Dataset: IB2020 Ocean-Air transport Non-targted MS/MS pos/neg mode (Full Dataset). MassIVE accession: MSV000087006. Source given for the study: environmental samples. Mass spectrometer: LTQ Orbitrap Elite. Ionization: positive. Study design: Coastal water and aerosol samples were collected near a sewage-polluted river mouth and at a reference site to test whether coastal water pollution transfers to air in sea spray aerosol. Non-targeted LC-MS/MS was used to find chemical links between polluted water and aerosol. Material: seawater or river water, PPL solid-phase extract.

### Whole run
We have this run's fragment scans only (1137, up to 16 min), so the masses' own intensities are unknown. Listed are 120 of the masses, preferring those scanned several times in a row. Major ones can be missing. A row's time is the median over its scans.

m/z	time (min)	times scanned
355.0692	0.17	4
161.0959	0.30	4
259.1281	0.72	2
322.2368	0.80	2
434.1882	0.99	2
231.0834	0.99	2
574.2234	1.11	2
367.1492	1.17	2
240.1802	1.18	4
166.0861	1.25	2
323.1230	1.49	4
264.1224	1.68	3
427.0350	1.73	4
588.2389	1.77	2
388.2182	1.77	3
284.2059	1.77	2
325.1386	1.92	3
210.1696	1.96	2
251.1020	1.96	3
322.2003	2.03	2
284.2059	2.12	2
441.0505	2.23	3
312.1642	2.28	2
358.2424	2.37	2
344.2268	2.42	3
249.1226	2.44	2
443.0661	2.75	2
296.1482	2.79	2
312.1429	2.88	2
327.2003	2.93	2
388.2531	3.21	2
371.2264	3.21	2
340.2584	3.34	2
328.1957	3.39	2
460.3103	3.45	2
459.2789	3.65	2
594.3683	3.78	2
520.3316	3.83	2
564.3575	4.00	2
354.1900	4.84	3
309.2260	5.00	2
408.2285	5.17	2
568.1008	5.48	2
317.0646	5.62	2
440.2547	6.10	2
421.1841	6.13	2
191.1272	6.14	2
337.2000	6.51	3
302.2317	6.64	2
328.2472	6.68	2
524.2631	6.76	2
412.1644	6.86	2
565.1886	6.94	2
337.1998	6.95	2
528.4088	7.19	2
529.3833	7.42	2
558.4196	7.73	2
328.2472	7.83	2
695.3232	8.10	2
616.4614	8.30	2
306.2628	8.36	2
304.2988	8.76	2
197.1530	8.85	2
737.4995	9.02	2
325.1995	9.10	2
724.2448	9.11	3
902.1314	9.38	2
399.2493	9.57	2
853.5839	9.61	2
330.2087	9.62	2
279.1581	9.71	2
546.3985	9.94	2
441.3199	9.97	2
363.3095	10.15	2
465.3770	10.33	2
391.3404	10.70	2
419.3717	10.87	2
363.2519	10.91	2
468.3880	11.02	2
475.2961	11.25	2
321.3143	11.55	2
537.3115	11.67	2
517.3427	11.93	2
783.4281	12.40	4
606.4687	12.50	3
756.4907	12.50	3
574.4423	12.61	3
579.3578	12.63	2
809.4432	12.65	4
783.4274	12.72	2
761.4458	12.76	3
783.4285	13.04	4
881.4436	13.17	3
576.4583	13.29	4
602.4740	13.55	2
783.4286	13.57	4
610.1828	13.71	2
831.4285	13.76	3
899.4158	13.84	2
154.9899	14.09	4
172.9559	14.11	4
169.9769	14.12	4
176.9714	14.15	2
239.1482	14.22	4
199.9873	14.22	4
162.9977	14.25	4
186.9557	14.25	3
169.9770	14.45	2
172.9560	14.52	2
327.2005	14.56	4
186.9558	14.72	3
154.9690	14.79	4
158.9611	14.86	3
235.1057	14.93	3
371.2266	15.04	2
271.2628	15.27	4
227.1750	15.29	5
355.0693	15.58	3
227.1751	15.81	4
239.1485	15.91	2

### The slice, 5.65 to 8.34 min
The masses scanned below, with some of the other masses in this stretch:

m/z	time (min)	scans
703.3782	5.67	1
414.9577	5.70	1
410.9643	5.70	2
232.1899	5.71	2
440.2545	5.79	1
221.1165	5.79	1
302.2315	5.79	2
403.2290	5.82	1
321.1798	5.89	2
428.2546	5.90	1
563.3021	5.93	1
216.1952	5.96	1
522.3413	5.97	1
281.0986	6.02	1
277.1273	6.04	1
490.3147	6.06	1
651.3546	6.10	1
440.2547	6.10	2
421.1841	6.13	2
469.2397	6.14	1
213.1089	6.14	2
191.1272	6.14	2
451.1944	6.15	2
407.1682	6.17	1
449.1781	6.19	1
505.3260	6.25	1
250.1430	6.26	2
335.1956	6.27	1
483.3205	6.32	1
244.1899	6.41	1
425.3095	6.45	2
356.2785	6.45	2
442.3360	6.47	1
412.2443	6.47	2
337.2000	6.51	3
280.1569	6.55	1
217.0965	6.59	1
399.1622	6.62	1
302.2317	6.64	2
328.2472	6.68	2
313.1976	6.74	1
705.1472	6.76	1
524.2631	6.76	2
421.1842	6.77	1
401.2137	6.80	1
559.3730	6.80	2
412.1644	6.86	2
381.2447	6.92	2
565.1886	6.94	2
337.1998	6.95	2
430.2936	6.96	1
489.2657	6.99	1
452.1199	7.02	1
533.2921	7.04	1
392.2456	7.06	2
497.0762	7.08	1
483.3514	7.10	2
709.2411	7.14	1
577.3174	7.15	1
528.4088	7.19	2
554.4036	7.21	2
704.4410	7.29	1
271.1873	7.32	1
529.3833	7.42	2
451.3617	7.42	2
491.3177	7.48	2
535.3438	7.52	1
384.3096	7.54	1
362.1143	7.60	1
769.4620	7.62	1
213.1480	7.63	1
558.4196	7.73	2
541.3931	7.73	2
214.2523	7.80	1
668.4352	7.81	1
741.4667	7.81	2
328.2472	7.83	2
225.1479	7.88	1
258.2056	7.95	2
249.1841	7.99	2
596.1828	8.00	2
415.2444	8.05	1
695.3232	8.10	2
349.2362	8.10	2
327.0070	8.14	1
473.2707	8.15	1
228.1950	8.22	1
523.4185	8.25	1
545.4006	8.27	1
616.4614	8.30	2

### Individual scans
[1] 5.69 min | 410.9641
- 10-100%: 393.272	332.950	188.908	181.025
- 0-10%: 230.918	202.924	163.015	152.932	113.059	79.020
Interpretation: Reads as inorganic or metal-containing ion. Confidence 0.80.

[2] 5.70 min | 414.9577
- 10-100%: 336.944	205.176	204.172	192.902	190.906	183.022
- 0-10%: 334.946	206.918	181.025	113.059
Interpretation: Reads as inorganic or metal-containing ion. Confidence 0.80.

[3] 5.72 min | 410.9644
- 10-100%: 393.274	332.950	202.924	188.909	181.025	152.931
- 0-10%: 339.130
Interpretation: Reads as inorganic or metal-containing ion. Confidence 0.80.

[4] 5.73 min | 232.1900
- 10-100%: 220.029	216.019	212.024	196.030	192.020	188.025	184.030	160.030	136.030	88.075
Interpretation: Likely formula C12H25NO3 ([M+H]+, ion C12H26NO3+).

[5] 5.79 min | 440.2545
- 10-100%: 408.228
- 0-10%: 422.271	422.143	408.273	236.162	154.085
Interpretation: Precursor loses CH4O to 408.228. Ranked ion formulas (unconfirmed): C23H39NO5P+, score 0.62. The first would be C23H38NO5P as [M+H]+. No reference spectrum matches.

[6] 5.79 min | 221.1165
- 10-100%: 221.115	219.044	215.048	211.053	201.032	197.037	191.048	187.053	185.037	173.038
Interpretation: Composition C13H17O3+; not identified further. A better scan would help confirm this.

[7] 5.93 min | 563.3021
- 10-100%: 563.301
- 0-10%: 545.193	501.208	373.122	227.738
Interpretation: Composition C25H48NaO12+; not identified further. Another ion of the same compound would help confirm this.

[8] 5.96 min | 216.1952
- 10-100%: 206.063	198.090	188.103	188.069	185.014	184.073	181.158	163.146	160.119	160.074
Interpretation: Precursor loses H2O + NH3 to 181.158. Assigned ions: 181.158 C12H21O+, 163.146 C12H19+. Ion formula probably C12H26NO2+.

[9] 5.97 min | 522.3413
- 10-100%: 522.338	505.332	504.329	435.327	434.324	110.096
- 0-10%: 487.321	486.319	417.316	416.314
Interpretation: Precursor loses H2O to 504.329, 2 H2O to 486.319. Peaks explained: 504.329 C29H46NO6+, 434.324 C26H44NO4+. Ion formula probably C29H48NO7+. Confidence 0.70.

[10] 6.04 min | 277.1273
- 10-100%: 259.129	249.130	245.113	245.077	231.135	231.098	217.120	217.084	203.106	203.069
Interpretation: Ion formula probably C12H21O7+. A better scan would help confirm this.

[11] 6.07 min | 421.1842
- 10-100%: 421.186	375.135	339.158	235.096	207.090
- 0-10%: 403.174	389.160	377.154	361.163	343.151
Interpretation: No formula scored well. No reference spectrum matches.

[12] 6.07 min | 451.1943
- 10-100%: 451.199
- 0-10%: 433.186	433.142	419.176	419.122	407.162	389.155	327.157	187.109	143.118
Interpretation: No formula scored well. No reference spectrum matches.

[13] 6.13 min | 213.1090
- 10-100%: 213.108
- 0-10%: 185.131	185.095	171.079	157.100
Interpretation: Composition C9H18NaO4+; not identified further. Another ion of the same compound would help confirm this.

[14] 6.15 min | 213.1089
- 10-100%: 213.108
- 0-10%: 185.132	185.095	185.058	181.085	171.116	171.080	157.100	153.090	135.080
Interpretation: Composition C9H18NaO4+; not identified further. Another ion of the same compound would help confirm this.

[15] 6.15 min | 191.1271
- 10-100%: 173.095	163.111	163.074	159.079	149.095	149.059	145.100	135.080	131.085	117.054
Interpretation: Composition C9H19O4+; not identified further. A better scan would help confirm this.

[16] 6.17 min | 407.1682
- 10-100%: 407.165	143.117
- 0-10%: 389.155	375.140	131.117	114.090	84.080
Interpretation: Small ions: 143.117 C7H15N2O+, 114.090 C6H12NO+, 84.080 C5H10N+. No formula scored well. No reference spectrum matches.

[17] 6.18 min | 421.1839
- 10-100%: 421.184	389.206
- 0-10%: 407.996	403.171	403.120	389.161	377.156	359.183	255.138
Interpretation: Composition C22H29O8+; not identified further. A better scan would help confirm this.

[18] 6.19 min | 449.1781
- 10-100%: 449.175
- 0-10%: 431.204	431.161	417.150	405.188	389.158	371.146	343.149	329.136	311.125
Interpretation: Precursor loses CH4O to 417.150, CO2 to 405.188. No formula scored well. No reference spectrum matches.

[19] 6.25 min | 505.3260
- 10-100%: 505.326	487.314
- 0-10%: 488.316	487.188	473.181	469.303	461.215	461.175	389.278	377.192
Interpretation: Precursor loses H2O to 487.314. Assigned product ions: 487.314 C28H43N2O5+, 469.303 C28H41N2O4+. Likely formula C28H44N2O6 ([M+H]+, ion C28H45N2O6+). Confidence 0.73.

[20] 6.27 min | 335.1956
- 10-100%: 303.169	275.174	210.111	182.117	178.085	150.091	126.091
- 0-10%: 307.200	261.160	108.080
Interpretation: Precursor loses CH4O to 303.169, C2H4O2 to 275.174. Fragment formulas: 182.117 C10H16NO2+, 178.085 C10H12NO2+. Likely formula C18H26N2O4 ([M+H]+, ion C18H27N2O4+). Confidence 0.85.

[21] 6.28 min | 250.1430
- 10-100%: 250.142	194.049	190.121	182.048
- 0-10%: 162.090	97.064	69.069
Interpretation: Precursor loses C2H4O2 to 190.121. Composition C14H20NO3+; not identified further. A better scan would help confirm this.

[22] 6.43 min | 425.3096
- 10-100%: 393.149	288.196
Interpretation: Composition C21H45O8+; not identified further. A better scan would help confirm this.

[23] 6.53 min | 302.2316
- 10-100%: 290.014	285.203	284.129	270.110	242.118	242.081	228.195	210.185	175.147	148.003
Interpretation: Precursor loses NH3 to 285.203. Ion formula probably C16H32NO4+.

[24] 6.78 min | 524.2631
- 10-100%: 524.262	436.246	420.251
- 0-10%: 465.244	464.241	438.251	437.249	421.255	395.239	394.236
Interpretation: Precursor loses C2H4O2 to 464.241. Fragment formulas: 464.241 C28H34NO5+, 436.246 C27H34NO4+, 420.251 C27H34NO3+, 394.236 C25H32NO3+. Ion formula probably C30H38NO7+. Confidence 0.69.

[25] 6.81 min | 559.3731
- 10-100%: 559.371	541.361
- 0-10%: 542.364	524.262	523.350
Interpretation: Precursor loses H2O to 541.361. Ion formula probably C32H51N2O6+. Confidence 0.57.
Possible structures for C32H50N2O6 [M+H]+ (probability):
  CC1CC(C)CC(C)C(O)C(C#N)=CC=CCC(C2CCCC2C(=O)N2CCOCC2)OC(=O)CC(O)C(C)C1: 12%
  CC1(C)CC(C(CC(=O)O)NC(=O)CON=C2C=C3CCC4C(CCC5(C)C4CCC5(C)O)C3(C)CC2)CCO1: 4%
  not listed: 84%

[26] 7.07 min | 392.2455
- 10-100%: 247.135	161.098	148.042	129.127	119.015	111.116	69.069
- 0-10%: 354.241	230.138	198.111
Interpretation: Assigned ions: 247.135 C12H23O3S+, 148.042 C5H10NO2S+, 129.127 C8H17O+, 119.015 C4H7O2S+, 111.116 C8H15+, 69.069 C5H9+. Ion formula probably C19H38NO5S+. Confidence 0.65.

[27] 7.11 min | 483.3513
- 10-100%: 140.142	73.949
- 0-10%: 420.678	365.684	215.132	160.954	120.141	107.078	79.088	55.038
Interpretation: Composition C24H51O9+; not identified further. A better scan would help confirm this.

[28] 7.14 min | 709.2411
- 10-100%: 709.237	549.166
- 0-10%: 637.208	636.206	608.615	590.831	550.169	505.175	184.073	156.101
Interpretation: Small ions: 156.101 C8H14NO2+. No formula scored well. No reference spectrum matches.

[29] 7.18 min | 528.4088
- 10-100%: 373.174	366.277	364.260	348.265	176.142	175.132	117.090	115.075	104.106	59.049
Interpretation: Fragment formulas: 175.132 C9H19O3+, 117.090 C6H13O2+, 59.049 C3H7O+. Ion formula probably C26H58NO9+. Confidence 0.55.
Possible structures for C26H54O9 [M+NH4]+ (probability):
  CCOC(C)COC(C)COC(C)COC(C)COC(C)COC(C)COC(C)COC(C)CO: 13%
  not listed: 87%

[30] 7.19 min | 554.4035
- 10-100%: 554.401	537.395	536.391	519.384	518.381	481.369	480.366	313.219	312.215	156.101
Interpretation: Precursor loses H2O to 536.391, 2 H2O to 518.381. Peaks explained: 536.391 C31H54NO6+, 518.381 C31H52NO5+, 312.215 C17H30NO4+. Likely formula C31H55NO7 ([M+H]+, ion C31H56NO7+). Confidence 0.75.

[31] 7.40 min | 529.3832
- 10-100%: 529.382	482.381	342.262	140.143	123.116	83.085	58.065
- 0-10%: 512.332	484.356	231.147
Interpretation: Fragments: 342.262 C19H36NO4+, 140.143 C9H18N+, 123.116 C9H15+. Ion formula probably C28H53N2O7+. Confidence 0.58.

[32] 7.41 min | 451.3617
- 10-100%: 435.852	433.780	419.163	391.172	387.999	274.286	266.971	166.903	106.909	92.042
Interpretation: Composition C24H51O7+; not identified further. A better scan would help confirm this.

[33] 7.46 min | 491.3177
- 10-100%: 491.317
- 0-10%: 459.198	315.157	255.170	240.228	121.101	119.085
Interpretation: Composition C23H48NaO9+; not identified further. Another ion of the same compound would help confirm this.

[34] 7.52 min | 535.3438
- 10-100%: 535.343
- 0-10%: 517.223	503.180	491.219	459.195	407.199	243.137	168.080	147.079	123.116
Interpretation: Composition C25H52NaO10+; not identified further. Another ion of the same compound would help confirm this.

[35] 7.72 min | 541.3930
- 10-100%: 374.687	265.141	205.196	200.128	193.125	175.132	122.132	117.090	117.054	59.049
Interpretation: Assigned product ions: 265.141 C15H21O4+, 175.132 C9H19O3+, 117.090 C6H13O2+, 117.054 C5H9O3+, 59.049 C3H7O+. [M+H]+ of C27H56O10, probably PPG (9), CC(O)COC(C)COC(C)COC(C)COC(C)COC(C)COC(C)COC(C)COC(C)CO. Confidence 0.78.
Possible structures for C27H56O10 [M+H]+ (probability):
  PPG (9), CC(O)COC(C)COC(C)COC(C)COC(C)COC(C)COC(C)COC(C)COC(C)CO: 78%
  not listed: 22%

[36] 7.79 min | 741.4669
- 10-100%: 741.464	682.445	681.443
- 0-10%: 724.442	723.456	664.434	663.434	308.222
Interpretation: Precursor loses C2H4O2 to 681.443. Ion formula probably C45H66NaO7+. A better scan would help confirm this. Confidence 0.77.

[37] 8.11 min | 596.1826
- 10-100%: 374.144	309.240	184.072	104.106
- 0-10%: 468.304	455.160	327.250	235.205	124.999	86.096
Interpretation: Small ions: 104.106 C5H14NO+, 86.096 C5H12N+. No formula scored well. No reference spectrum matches.

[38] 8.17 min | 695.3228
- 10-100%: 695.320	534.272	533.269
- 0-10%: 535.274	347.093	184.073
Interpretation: Precursor loses C6H10O5 to 533.269. Fragment formulas: 533.269 C27H42NaO9+, 347.093 C12H20NaO10+. Ion formula probably C33H52NaO14+.

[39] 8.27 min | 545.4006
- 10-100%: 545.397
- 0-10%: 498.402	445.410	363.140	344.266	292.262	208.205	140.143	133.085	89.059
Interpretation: Small ions: 140.143 C9H18N+, 133.085 C6H13O3+, 89.059 C4H9O2+. No formula scored well. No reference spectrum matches.

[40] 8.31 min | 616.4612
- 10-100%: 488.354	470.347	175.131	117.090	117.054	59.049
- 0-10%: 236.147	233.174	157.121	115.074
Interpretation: Peaks explained: 117.090 C6H13O2+, 59.049 C3H7O+. [M+NH4]+ of C30H62O11, probably PPG (10), CC(O)COC(C)COC(C)COC(C)COC(C)COC(C)COC(C)COC(C)COC(C)COC(C)CO. Confidence 0.87. Likely class: Organooxygen compounds.
Possible structures for C30H62O11 [M+NH4]+ (probability):
  PPG (10), CC(O)COC(C)COC(C)COC(C)COC(C)COC(C)COC(C)COC(C)COC(C)COC(C)CO: 87%
  CC(O)COC(C)COC(C)COC(C)COC(C)COCC(C)OCC(C)OCC(C)OCC(C)OCC(C)O: 4%
  not listed: 9%

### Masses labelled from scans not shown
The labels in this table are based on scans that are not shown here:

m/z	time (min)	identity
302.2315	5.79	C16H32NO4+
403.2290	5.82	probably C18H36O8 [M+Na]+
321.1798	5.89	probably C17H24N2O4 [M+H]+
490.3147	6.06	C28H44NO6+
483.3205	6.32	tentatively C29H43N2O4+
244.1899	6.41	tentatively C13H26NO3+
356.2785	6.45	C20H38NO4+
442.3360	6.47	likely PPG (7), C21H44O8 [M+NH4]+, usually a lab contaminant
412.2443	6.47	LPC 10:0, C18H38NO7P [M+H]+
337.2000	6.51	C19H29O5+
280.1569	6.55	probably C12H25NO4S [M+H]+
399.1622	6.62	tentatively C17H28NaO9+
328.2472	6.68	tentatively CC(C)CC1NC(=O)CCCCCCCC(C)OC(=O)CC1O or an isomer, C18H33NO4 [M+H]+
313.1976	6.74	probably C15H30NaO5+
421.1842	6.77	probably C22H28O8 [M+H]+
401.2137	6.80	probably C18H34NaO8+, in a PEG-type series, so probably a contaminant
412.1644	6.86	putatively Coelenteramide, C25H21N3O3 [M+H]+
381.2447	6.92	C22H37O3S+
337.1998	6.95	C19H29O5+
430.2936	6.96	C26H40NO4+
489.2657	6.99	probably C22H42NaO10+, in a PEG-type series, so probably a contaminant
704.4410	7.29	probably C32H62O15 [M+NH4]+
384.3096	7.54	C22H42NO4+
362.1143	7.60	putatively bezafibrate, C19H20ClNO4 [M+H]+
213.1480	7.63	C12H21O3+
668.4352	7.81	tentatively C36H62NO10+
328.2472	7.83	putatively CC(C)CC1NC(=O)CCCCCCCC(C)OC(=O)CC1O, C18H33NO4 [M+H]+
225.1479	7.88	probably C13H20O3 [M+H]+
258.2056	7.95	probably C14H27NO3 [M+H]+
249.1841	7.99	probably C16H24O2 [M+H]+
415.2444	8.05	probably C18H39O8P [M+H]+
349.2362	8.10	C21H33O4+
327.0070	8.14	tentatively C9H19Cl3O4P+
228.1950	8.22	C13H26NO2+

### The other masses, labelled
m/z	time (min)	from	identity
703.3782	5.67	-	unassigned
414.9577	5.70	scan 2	probably an inorganic or metal-containing ion
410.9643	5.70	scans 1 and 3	probably an inorganic or metal-containing ion
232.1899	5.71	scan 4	probably C12H25NO3 [M+H]+
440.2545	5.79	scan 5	unassigned
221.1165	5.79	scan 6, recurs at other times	probably C13H17O3+ (perhaps background, or a peak's tail)
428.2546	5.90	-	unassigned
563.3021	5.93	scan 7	probably C25H48NaO12+
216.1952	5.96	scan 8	tentatively C12H26NO2+
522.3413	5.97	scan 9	tentatively C29H48NO7+
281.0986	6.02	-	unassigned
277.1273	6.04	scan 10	tentatively C12H21O7+
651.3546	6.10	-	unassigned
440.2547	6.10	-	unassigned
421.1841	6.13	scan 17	probably C22H29O8+
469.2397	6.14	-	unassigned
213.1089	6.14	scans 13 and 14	probably C9H18NaO4+
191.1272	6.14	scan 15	probably C9H19O4+
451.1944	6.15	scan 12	unassigned
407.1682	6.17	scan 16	unassigned
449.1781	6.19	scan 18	unassigned
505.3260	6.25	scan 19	probably C28H44N2O6 [M+H]+
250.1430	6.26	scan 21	probably C14H20NO3+
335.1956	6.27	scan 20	probably C18H26N2O4 [M+H]+
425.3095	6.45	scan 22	probably C21H45O8+
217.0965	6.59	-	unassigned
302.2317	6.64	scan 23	tentatively C16H32NO4+
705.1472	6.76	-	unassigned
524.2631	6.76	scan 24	tentatively C30H38NO7+
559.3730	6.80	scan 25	tentatively C32H51N2O6+
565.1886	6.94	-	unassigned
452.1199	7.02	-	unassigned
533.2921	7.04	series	probably an ethoxylated polymer, in a series with steps of C2H4O
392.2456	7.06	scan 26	tentatively C19H38NO5S+
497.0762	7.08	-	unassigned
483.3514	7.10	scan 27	probably C24H51O9+
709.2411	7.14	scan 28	unassigned
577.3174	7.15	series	probably an ethoxylated polymer, in a series with steps of C2H4O
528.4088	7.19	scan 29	tentatively C26H58NO9+
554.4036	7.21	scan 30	probably C31H55NO7 [M+H]+
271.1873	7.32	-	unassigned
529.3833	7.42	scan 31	tentatively C28H53N2O7+
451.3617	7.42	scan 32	probably C24H51O7+
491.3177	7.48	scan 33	probably C23H48NaO9+
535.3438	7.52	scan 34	probably C25H52NaO10+
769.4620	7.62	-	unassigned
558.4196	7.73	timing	probably [M+NH4]+ of the molecule that gives 541.3931 (likely PPG (9)), usually a lab contaminant
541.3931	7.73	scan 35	likely PPG (9), C27H56O10 [M+H]+, usually a lab contaminant
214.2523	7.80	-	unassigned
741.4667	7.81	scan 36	tentatively C45H66NaO7+
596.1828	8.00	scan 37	unassigned
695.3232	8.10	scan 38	tentatively C33H52NaO14+
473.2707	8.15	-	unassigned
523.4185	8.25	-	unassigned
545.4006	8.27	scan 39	unassigned
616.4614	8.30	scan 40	likely PPG (10), C30H62O11 [M+NH4]+, usually a lab contaminant

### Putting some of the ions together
- At 7.73 min, 2 masses probably come from one molecule, likely PPG (9) (C27H56O10), usually a lab contaminant: 541.3931 [M+H]+ and 558.4196 [M+NH4]+.